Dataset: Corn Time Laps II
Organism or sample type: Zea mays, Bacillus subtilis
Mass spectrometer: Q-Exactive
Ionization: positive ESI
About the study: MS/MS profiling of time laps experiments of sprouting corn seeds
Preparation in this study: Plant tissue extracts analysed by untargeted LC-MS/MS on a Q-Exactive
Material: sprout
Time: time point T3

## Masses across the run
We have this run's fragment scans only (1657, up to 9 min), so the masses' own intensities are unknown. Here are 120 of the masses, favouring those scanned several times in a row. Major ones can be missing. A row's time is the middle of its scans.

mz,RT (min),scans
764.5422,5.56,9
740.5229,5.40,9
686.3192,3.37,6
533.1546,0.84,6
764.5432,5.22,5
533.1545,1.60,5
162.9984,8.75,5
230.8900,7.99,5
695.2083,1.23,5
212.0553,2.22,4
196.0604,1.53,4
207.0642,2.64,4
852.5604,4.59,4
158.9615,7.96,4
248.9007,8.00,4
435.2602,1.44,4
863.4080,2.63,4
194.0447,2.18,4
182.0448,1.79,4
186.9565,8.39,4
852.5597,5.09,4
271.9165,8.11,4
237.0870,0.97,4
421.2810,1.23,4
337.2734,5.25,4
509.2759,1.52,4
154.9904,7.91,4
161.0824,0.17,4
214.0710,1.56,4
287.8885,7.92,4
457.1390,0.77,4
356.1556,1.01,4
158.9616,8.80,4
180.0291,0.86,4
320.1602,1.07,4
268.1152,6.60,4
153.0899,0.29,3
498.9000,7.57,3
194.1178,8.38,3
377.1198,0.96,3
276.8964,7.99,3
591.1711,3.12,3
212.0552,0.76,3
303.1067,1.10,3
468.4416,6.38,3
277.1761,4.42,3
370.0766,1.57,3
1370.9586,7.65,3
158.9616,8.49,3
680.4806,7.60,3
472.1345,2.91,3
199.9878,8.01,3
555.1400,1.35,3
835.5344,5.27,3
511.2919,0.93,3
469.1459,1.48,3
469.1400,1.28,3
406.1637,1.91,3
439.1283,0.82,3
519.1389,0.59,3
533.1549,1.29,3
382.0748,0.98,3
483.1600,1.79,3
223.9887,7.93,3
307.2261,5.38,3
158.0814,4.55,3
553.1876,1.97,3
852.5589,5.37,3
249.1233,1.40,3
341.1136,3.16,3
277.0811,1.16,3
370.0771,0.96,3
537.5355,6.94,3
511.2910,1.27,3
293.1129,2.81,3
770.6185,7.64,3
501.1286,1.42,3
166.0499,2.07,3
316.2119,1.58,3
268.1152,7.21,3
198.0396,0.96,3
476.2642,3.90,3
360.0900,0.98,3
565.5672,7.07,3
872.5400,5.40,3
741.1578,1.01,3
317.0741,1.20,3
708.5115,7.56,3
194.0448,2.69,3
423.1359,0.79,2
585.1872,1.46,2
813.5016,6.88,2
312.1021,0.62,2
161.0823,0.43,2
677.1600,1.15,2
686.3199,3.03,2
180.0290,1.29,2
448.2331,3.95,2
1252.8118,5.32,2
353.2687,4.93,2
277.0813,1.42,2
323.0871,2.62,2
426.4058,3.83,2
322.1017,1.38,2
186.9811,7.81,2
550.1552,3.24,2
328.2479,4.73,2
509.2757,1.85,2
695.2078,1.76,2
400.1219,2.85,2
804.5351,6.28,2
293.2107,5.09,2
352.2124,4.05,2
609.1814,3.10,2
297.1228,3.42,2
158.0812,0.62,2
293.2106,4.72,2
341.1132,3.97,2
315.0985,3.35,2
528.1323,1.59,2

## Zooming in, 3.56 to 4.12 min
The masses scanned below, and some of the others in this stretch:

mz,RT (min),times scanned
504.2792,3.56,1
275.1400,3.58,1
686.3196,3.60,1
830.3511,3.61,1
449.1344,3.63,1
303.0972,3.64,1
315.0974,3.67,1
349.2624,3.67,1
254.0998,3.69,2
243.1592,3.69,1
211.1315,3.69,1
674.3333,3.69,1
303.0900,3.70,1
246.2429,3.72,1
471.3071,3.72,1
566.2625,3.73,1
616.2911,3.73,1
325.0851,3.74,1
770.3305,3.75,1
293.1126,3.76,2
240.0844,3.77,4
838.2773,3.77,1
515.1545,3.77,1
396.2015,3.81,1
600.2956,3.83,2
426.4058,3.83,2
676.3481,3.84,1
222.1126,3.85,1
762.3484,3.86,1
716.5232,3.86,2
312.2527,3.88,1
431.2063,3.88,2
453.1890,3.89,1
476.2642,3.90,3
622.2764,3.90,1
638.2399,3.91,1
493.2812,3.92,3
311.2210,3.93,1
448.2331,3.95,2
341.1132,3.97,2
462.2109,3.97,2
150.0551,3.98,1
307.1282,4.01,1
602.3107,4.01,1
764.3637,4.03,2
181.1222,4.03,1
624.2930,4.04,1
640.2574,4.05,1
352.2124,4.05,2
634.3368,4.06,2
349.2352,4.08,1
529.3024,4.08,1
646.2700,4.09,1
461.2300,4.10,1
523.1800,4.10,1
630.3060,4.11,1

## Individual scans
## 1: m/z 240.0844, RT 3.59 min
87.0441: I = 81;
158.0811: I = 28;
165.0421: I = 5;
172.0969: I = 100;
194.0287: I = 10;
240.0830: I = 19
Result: Ion C9H15NNaO5+, likely [M+Na]+ of C9H15NO5; structure open. This ion alone may not settle the call. Estimated probability 0.90.
Peak assignments: 87.0441 = C4H7O2+ | 158.0811 = C7H12NO3+ (loss of C2H3NaO2) | 172.0969 = C8H14NO3+ (loss of CHNaO2) | 240.0830 = precursor

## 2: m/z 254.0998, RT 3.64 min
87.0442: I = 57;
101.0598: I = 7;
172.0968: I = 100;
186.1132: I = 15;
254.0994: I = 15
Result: Tentatively 2-[acetyl(2-acetyloxyethyl)amino]ethyl acetate, CC(=O)OCCN(CCOC(C)=O)C(C)=O (C10H17NO5, [M+Na]+). Estimated probability 0.65. Likely class: Carboxylic acids and derivatives.
Peak assignments: 87.0442 = C4H7O2+ | 101.0598 = C5H9O2+ | 172.0968 = C8H14NO3+ (loss of C2H3NaO2) | 186.1132 = C9H16NO3+ (loss of CHNaO2) | 254.0994 = precursor
Possible structures for C10H17NO5 [M+Na]+ (probability): 2-[acetyl(2-acetyloxyethyl)amino]ethyl acetate, CC(=O)OCCN(CCOC(C)=O)C(C)=O, p=65% | not listed, p=35%

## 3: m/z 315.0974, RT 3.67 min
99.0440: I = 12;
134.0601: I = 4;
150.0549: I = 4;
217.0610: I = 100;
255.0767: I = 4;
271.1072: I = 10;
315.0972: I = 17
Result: Ion C16H15N2O5+; neutral C16H14N2O5, RDBE 11; structure open.
Peak assignments: 99.0440 = C5H7O2+ | 134.0601 = C8H8NO+ | 150.0549 = C8H8NO2+ | 217.0610 = C11H9N2O3+ (loss of C5H6O2) | 255.0767 = C14H11N2O3+ (loss of C2H4O2) | 271.1072 = C15H15N2O3+ (loss of CO2) | 315.0972 = precursor

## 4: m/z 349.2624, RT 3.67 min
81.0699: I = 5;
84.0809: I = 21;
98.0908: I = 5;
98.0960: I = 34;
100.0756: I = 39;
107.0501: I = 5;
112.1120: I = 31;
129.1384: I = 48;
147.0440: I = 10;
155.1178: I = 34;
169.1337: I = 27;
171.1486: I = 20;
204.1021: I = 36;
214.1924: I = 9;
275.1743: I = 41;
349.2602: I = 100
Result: Fragments with one fitting formula: 129.1384 C7H17N2+, 112.1120 C7H14N+, 100.0756 C5H10NO+, 98.0960 C6H12N+, 84.0809 C5H10N+, 81.0699 C6H9+. No formula scored well. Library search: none.

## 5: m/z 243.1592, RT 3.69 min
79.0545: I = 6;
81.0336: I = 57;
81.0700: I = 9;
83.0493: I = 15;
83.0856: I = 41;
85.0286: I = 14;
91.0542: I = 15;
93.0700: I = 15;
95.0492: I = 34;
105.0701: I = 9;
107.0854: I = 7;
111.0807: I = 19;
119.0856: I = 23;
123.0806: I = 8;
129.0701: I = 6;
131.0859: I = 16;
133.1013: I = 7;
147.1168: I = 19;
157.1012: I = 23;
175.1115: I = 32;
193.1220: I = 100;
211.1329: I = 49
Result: Ion C13H23O4+, likely [M+H]+ of C13H22O4; structure open. Estimated probability 0.95.
Peak assignments: 79.0545 = C6H7+ | 81.0336 = C5H5O+ | 81.0700 = C6H9+ | 83.0493 = C5H7O+ | 83.0856 = C6H11+ | 85.0286 = C4H5O2+ | 91.0542 = C7H7+ | 93.0700 = C7H9+ | 95.0492 = C6H7O+ | 105.0701 = C8H9+ | 107.0854 = C8H11+ | 111.0807 = C7H11O+ | 119.0856 = C9H11+ | 123.0806 = C8H11O+ | 129.0701 = C10H9+ | 131.0859 = C10H11+ | 133.1013 = C10H13+ | 147.1168 = C11H15+ | 157.1012 = C12H13+ | 175.1115 = C12H15O+ | 193.1220 = C12H17O2+ | 211.1329 = C12H19O3+ (loss of CH4O)

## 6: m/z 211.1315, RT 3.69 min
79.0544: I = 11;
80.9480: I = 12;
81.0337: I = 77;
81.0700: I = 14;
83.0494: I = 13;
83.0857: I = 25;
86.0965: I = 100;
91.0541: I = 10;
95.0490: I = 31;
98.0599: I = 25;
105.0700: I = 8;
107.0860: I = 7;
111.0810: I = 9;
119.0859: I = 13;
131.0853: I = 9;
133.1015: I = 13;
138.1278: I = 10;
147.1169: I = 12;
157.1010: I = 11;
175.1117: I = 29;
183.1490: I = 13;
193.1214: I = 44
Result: Losses from the precursor: H2O to 193.1214, 3 H2O to 157.1010. Fragments with one fitting formula: 147.1169 C11H15+, 138.1278 C9H16N+, 133.1015 C10H13+, 119.0859 C9H11+, 111.0810 C7H11O+, 107.0860 C8H11+, 105.0700 C8H9+, 91.0541 C7H7+, 86.0965 C5H12N+, 83.0857 C6H11+, 83.0494 C5H7O+, 81.0700 C6H9+, 81.0337 C5H5O+, 79.0544 C6H7+. No formula scored well. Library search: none.

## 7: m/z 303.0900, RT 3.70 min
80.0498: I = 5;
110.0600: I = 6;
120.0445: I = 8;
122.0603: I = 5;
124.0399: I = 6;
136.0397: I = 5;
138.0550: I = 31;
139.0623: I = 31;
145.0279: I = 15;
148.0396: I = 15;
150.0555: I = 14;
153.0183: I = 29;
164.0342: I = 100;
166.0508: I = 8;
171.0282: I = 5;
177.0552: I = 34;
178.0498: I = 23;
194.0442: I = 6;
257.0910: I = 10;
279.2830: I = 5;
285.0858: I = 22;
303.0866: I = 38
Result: Fragments with one fitting formula: 138.0550 C7H8NO2+, 124.0399 C6H6NO2+, 122.0603 C7H8NO+, 110.0600 C6H8NO+, 80.0498 C5H6N+. No formula scored well. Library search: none.

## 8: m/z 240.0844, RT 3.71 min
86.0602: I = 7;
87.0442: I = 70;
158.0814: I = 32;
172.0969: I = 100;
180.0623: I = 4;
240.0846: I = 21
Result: Ion C9H15NNaO5+, likely [M+Na]+ of C9H15NO5; structure open. This ion alone may not settle the call. Estimated probability 0.92.
Peak assignments: 86.0602 = C4H8NO+ | 87.0442 = C4H7O2+ | 158.0814 = C7H12NO3+ (loss of C2H3NaO2) | 172.0969 = C8H14NO3+ (loss of CHNaO2) | 180.0623 = C7H11NNaO3+ (loss of C2H4O2) | 240.0846 = precursor

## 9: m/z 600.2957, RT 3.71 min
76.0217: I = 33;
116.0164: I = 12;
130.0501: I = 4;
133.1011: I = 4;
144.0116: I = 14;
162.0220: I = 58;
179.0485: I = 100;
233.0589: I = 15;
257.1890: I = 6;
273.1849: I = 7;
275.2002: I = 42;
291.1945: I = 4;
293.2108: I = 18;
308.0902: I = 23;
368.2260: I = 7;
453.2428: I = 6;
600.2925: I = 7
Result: Best ion formula, uncertain: C28H46N3O9S+. Estimated probability 0.86.
Peak assignments: 76.0217 = C2H6NS+ | 116.0164 = C4H6NOS+ | 130.0501 = C5H8NO3+ | 133.1011 = C10H13+ | 144.0116 = C5H6NO2S+ | 162.0220 = C5H8NO3S+ | 273.1849 = C18H25O2+ | 275.2002 = C18H27O2+ | 293.2108 = C18H29O3+ | 308.0902 = C10H18N3O6S+ | 368.2260 = C20H34NO3S+ | 453.2428 = C23H37N2O5S+ | 600.2925 = precursor

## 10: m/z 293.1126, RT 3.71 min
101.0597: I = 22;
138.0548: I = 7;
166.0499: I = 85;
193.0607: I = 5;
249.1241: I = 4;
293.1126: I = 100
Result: Candidate ion formulas, none certain: C14H17N2O5+ 0.80. Top candidate: [M+H]+ of C14H16N2O5. Assuming C14H17N2O5+: fragments: 249.1241 C13H17N2O3+, 193.0607 C9H9N2O3+, 166.0499 C8H8NO3+, 138.0548 C7H8NO2+, 101.0597 C5H9O2+. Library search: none.

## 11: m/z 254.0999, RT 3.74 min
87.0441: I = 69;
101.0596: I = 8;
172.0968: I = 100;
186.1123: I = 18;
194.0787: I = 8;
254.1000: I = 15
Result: Tentatively 2-[acetyl(2-acetyloxyethyl)amino]ethyl acetate, CC(=O)OCCN(CCOC(C)=O)C(C)=O (C10H17NO5, [M+Na]+). Estimated probability 0.65.
Peak assignments: 87.0441 = C4H7O2+ | 101.0596 = C5H9O2+ | 172.0968 = C8H14NO3+ (loss of C2H3NaO2) | 186.1123 = C9H16NO3+ (loss of CHNaO2) | 194.0787 = C8H13NNaO3+ (loss of C2H4O2) | 254.1000 = precursor
Possible structures for C10H17NO5 [M+Na]+ (probability): 2-[acetyl(2-acetyloxyethyl)amino]ethyl acetate, CC(=O)OCCN(CCOC(C)=O)C(C)=O, p=65% | not listed, p=35%

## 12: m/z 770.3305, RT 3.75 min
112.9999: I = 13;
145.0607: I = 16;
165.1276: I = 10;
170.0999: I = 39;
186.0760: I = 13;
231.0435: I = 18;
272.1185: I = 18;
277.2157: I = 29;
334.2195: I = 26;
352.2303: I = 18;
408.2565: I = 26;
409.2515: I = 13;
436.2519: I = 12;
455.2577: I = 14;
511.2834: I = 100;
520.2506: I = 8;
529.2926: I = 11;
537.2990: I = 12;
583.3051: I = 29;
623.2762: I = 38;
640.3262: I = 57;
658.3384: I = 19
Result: Fragments with one fitting formula: 165.1276 C11H17O+, 145.0607 C5H9N2O3+. No formula scored well. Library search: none.

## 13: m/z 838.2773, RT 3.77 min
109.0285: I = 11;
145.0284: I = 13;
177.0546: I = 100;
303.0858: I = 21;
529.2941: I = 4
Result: Smiglaside C (Not validated), COc1cc(C=CC(=O)OCC2OC(CO)(OC3OC(COC(C)=O)C(OC(C)=O)C(O)C3OC(C)=O)C(OC(=O)C=Cc3ccc(O)c(OC)c3)C2O)ccc1O or a close isomer (C38H44O20, [M+NH4]+). Estimated probability 0.98.
Peak assignments: 109.0285 = C6H5O2+ | 145.0284 = C9H5O2+ | 177.0546 = C10H9O3+ | 303.0858 = C16H15O6+ | 529.2941 = C34H41O5+
Possible structures for C38H44O20 [M+NH4]+ (probability): Smiglaside C (Not validated), COc1cc(C=CC(=O)OCC2OC(CO)(OC3OC(COC(C)=O)C(OC(C)=O)C(O)C3OC(C)=O)C(OC(=O)C=Cc3ccc(O)c(OC)c3)C2O)ccc1O, p=35% | COc1cc(C=CC(=O)OCC2OC(COC(C)=O)(OC3OC(COC(C)=O)C(O)C(O)C3O)C(OC(=O)C=Cc3ccc(O)c(OC)c3)C2OC(C)=O)ccc1O, p=3% | not listed, p=62%

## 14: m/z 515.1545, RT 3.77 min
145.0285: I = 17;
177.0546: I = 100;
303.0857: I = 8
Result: Ion C26H27O11+, likely [M+H]+ of C26H26O11; structure open. Estimated probability 0.71.
Peak assignments: 145.0285 = C9H5O2+ | 177.0546 = C10H9O3+ | 303.0857 = C16H15O6+
Possible structures for C26H28O12 [M+H-H2O]+ (probability): COc1cc(C=CC(=O)OC2C(O)C(O)C(O)C(OC(=O)C=Cc3ccc(O)c(OC)c3)C2O)ccc1O, p=9% | COc1cc(C=CC(=O)OC2C(O)C(O)C(OC(=O)C=Cc3ccc(O)c(OC)c3)C(O)C2O)ccc1O, p=6% | not listed, p=85%

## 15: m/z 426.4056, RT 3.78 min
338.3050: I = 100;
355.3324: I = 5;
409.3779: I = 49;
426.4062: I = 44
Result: Ion C25H52N3O2+, likely [M+H]+ of C25H51N3O2; structure open. Estimated probability 0.91.
Peak assignments: 338.3050 = C21H40NO2+ (loss of C4H12N2) | 355.3324 = C21H43N2O2+ (loss of C4H9N) | 409.3779 = C25H49N2O2+ (loss of NH3) | 426.4062 = precursor
Possible structures for C25H51N3O2 [M+H]+ (probability): CCCCCCCCCC(=O)CCCCCCCC(=O)NCCCNCCCCN (in silico), p=9% | CCCCCCCCCCC(=O)CCCCCCC(=O)NCCCNCCCCN (in silico), p=4% | not listed, p=87%

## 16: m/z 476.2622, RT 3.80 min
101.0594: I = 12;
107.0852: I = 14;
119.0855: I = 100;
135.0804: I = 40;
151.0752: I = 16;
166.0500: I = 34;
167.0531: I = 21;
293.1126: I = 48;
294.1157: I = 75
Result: Best ion formula, uncertain: C24H39NNaO7+. This ion alone may not settle the call. Estimated probability 0.75.
Peak assignments: 101.0594 = C5H9O2+ | 107.0852 = C8H11+ | 119.0855 = C9H11+ | 135.0804 = C9H11O+ | 151.0752 = C9H11O2+ | 166.0500 = C8H8NO3+

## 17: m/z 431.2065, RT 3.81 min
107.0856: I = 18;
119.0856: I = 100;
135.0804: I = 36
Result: Composition C24H31O7+; not identified further. Estimated probability 0.98.
Peak assignments: 107.0856 = C8H11+ | 119.0856 = C9H11+ | 135.0804 = C9H11O+

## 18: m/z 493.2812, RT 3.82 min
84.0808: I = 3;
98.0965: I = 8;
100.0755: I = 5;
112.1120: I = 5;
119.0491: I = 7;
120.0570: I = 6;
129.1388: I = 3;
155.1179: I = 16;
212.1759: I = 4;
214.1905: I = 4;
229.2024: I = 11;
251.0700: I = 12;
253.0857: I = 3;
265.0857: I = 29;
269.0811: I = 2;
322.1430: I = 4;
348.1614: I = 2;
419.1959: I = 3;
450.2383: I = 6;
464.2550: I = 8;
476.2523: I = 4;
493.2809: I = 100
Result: [M+H]+ of C28H36N4O4; a weak lead is O=C1C2c3cc(ccc3OC2c2ccc(O)cc2)C2CC(O)=NCCCN1CCCCNCCCN2 or something close to it. Estimated probability 0.52. Likely class: 2-arylbenzofuran flavonoids.
Peak assignments: 84.0808 = C5H10N+ | 98.0965 = C6H12N+ | 100.0755 = C5H10NO+ | 112.1120 = C7H14N+ | 119.0491 = C8H7O+ | 120.0570 = C8H8O+• | 129.1388 = C7H17N2+ | 155.1179 = C8H15N2O+ | 212.1759 = C11H22N3O+ | 214.1905 = C11H24N3O+ | 229.2024 = C11H25N4O+ | 251.0700 = C16H11O3+ | 253.0857 = C16H13O3+ | 265.0857 = C17H13O3+ | 322.1430 = C20H20NO3+ | 419.1959 = C25H27N2O4+ (loss of C3H10N2) | 450.2383 = C26H32N3O4+ (loss of C2H5N) | 464.2550 = C27H34N3O4+ (loss of CH3N) | 476.2523 = C28H34N3O4+ (loss of NH3) | 493.2809 = precursor
Possible structures for C28H36N4O4 [M+H]+ (probability): O=C1C2c3cc(ccc3OC2c2ccc(O)cc2)C2CC(O)=NCCCN1CCCCNCCCN2, p=35% | O=C1CC2NCCCNCCCCN(CCCN1)C(=O)C=Cc1ccc(O)c(c1)Oc1ccc2cc1, p=12% | O=C1CC2NCCCNCCCCN(CCCN1)C(=O)C1c3c(cccc32)OC1c1ccc(O)cc1, p=11% | O=C1CC2NCCCCNCCCN(CCCN1)C(=O)C1c3cc2ccc3OC1c1ccc(O)cc1, p=6% | not listed, p=36%

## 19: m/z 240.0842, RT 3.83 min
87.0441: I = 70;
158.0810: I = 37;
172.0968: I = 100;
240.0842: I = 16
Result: Ion C9H15NNaO5+, likely [M+Na]+ of C9H15NO5; structure open. Estimated probability 0.92. Likely class: Carboxylic acids and derivatives. This ion alone may not settle the call.
Peak assignments: 87.0441 = C4H7O2+ | 158.0810 = C7H12NO3+ (loss of C2H3NaO2) | 172.0968 = C8H14NO3+ (loss of CHNaO2) | 240.0842 = precursor

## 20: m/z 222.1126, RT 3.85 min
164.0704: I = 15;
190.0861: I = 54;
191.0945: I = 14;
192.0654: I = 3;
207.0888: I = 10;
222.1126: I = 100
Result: Ion C12H16NO3+, likely [M+H]+ of C12H15NO3; structure open. Estimated probability 0.70.
Peak assignments: 164.0704 = C9H10NO2+ (loss of C3H6O) | 190.0861 = C11H12NO2+ (loss of CH4O) | 191.0945 = C11H13NO2+• | 192.0654 = C10H10NO3+ (loss of C2H6) | 207.0888 = C11H13NO3+• | 222.1126 = precursor
Possible structures for C12H15NO3 [M+H]+ (probability): 4,7-dimethoxy-2,3-dimethyl-1-benzofuran-6-amine, COc1c(N)cc(OC)c2c(C)c(C)oc12, p=13% | 6,7-dimethoxy-2-methyl-3,4-dihydroisoquinolin-8-one, COC1=C(OC)C(=O)C2=CN(C)CCC2=C1, p=8% | 7,8-dimethoxy-2-methyl-3,4-dihydroisoquinolin-2-ium-6-ol, COC1=C(OC)C2=CN(C)CCC2=CC1=O, p=4% | not listed, p=75%

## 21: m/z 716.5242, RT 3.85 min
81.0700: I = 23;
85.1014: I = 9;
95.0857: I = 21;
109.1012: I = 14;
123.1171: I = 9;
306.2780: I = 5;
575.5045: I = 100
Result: Lipid: PE 34:2 (C39H74NO8P, [M+H]+).
Peak assignments: 81.0700 = C6H9+ | 85.1014 = C6H13+ | 95.0857 = C7H11+ | 109.1012 = C8H13+ | 123.1171 = C9H15+ | 306.2780 = C20H36NO+ | 575.5045 = C37H67O4+

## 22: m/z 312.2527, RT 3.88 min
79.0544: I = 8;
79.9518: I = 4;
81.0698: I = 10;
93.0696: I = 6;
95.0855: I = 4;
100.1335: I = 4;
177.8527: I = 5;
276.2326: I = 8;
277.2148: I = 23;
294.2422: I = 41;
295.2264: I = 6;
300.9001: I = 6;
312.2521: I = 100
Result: Composition C18H34NO3+; not identified further. Estimated probability 1.00.
Peak assignments: 79.0544 = C6H7+ | 81.0698 = C6H9+ | 93.0696 = C7H9+ | 95.0855 = C7H11+ | 276.2326 = C18H30NO+ (loss of 2 H2O) | 294.2422 = C18H32NO2+ (loss of H2O) | 295.2264 = C18H31O3+ (loss of NH3) | 312.2521 = precursor

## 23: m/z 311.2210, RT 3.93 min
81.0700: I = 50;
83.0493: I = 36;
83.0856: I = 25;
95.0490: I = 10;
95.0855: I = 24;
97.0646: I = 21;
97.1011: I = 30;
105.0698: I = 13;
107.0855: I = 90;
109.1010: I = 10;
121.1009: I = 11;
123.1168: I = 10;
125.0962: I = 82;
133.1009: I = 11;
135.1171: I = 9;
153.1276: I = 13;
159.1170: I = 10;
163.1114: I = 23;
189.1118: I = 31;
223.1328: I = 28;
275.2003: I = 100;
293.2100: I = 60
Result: Composition C18H31O4+; not identified further. Estimated probability 1.00.
Peak assignments: 81.0700 = C6H9+ | 83.0493 = C5H7O+ | 83.0856 = C6H11+ | 95.0490 = C6H7O+ | 95.0855 = C7H11+ | 97.0646 = C6H9O+ | 97.1011 = C7H13+ | 105.0698 = C8H9+ | 107.0855 = C8H11+ | 109.1010 = C8H13+ | 121.1009 = C9H13+ | 123.1168 = C9H15+ | 125.0962 = C8H13O+ | 133.1009 = C10H13+ | 135.1171 = C10H15+ | 153.1276 = C10H17O+ | 159.1170 = C12H15+ | 163.1114 = C11H15O+ | 189.1118 = C9H17O4+ | 223.1328 = C13H19O3+ (loss of C5H12O) | 275.2003 = C18H27O2+ (loss of 2 H2O) | 293.2100 = C18H29O3+ (loss of H2O)

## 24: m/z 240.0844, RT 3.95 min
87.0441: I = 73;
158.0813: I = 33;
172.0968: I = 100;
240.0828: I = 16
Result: Ion C9H15NNaO5+, likely [M+Na]+ of C9H15NO5; structure open. This ion alone may not settle the call. Estimated probability 0.92.
Peak assignments: 87.0441 = C4H7O2+ | 158.0813 = C7H12NO3+ (loss of C2H3NaO2) | 172.0968 = C8H14NO3+ (loss of CHNaO2) | 240.0828 = precursor

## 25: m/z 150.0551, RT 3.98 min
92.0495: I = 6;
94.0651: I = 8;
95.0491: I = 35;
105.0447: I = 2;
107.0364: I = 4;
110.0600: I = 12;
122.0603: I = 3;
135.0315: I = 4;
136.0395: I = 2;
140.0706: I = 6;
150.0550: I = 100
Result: Composition C8H8NO2+; not identified further. Estimated probability 1.00.
Peak assignments: 92.0495 = C6H6N+ (loss of C2H2O2) | 94.0651 = C6H8N+ (loss of C2O2) | 95.0491 = C6H7O+ (loss of C2HNO) | 122.0603 = C7H8NO+ (loss of CO) | 135.0315 = C7H5NO2+• | 136.0395 = C7H6NO2+ (loss of CH2) | 150.0550 = precursor

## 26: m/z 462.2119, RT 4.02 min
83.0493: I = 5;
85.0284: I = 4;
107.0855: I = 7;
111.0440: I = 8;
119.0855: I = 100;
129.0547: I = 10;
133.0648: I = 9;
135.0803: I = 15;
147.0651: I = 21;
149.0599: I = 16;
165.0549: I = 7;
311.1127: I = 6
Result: Ion C24H32NO8+, likely [M+NH4]+ of C24H28O8; structure open. Estimated probability 0.98.
Peak assignments: 83.0493 = C5H7O+ | 85.0284 = C4H5O2+ | 107.0855 = C8H11+ | 111.0440 = C6H7O2+ | 119.0855 = C9H11+ | 129.0547 = C6H9O3+ | 133.0648 = C9H9O+ | 135.0803 = C9H11O+ | 147.0651 = C6H11O4+ | 149.0599 = C9H9O2+ | 165.0549 = C9H9O3+ | 311.1127 = C15H19O7+

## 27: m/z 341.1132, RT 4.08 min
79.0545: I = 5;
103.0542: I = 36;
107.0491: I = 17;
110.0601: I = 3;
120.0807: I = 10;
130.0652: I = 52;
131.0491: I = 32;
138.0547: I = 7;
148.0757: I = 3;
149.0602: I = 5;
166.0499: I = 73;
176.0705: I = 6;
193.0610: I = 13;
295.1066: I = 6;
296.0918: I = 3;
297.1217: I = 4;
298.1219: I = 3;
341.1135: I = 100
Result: Best ion formula, uncertain: C18H17N2O5+. Estimated probability 0.66.
Peak assignments: 79.0545 = C6H7+ | 103.0542 = C8H7+ | 107.0491 = C7H7O+ | 110.0601 = C6H8NO+ | 120.0807 = C8H10N+ | 130.0652 = C9H8N+ | 131.0491 = C9H7O+ | 138.0547 = C7H8NO2+ | 148.0757 = C9H10NO+ | 149.0602 = C9H9O2+ | 166.0499 = C8H8NO3+ | 176.0705 = C10H10NO2+ | 193.0610 = C9H9N2O3+ | 295.1066 = C17H15N2O3+ (loss of CH2O2) | 296.0918 = C17H14NO4+ (loss of CH3NO) | 341.1135 = precursor

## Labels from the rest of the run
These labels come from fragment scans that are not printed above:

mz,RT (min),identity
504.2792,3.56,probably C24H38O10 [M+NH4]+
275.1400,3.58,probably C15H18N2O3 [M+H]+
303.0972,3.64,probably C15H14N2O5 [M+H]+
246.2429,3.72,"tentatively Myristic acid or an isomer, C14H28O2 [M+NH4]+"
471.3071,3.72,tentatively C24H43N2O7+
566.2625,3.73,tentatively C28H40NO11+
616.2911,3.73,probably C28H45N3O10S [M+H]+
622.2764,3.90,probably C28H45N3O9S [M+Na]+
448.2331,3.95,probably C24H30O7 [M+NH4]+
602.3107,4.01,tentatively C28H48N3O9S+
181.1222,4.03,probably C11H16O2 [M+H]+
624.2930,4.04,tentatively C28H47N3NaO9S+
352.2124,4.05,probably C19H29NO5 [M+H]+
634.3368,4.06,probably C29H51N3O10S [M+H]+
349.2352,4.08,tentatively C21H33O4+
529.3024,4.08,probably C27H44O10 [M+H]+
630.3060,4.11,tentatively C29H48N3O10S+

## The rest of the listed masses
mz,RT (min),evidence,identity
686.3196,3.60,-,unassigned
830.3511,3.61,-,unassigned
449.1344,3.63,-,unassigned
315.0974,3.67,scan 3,C16H15N2O5+
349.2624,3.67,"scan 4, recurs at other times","unassigned (perhaps background, or a peak's tail)"
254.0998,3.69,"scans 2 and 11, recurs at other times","tentatively 2-[acetyl(2-acetyloxyethyl)amino]ethyl acetate, C10H17NO5 [M+Na]+, usually a lab contaminant (perhaps background, or a peak's tail)"
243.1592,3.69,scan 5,probably C13H22O4 [M+H]+
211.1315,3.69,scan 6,unassigned
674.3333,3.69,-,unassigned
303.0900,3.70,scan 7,unassigned
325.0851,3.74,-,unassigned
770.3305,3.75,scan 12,unassigned
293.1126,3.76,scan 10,unassigned
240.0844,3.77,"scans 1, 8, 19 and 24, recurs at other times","probably C9H15NO5 [M+Na]+ (perhaps background, or a peak's tail)"
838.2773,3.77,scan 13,"Smiglaside C (Not validated) or an isomer, C38H44O20 [M+NH4]+"
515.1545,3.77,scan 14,probably C26H26O11 [M+H]+
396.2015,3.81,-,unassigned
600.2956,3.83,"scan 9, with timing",probably [M+H]+ of the molecule that gives 622.2764 (C28H45N3O9S)
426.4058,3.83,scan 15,probably C25H51N3O2 [M+H]+
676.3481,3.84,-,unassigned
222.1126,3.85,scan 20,probably C12H15NO3 [M+H]+
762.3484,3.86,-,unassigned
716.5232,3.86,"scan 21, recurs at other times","PE 34:2, C39H74NO8P [M+H]+ (perhaps background, or a peak's tail)"
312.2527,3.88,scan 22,C18H34NO3+
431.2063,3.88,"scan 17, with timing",probably [M+H]+ of the molecule that gives 448.2331 (C24H30O7)
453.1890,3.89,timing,probably [M+Na]+ of the molecule that gives 448.2331 (C24H30O7)
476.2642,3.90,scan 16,tentatively C24H39NNaO7+
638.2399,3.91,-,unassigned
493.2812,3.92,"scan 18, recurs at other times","tentatively O=C1C2c3cc(ccc3OC2c2ccc(O)cc2)C2CC(O)=NCCCN1CCCCNCCCN2 or an isomer, C28H36N4O4 [M+H]+ (perhaps background, or a peak's tail)"
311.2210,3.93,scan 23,C18H31O4+
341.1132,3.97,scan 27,tentatively C18H17N2O5+
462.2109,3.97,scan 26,probably C24H28O8 [M+NH4]+
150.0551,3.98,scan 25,C8H8NO2+
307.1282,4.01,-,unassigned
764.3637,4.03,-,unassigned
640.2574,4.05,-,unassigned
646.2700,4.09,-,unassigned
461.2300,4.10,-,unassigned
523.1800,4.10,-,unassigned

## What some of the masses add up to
- At 3.90 min, 2 masses probably come from one molecule, C28H45N3O9S: 622.2764 [M+Na]+ and 600.2956 [M+H]+.
- At 3.95 min, 3 masses probably come from one molecule, C24H30O7: 448.2331 [M+NH4]+, 431.2063 [M+H]+ and 453.1890 [M+Na]+.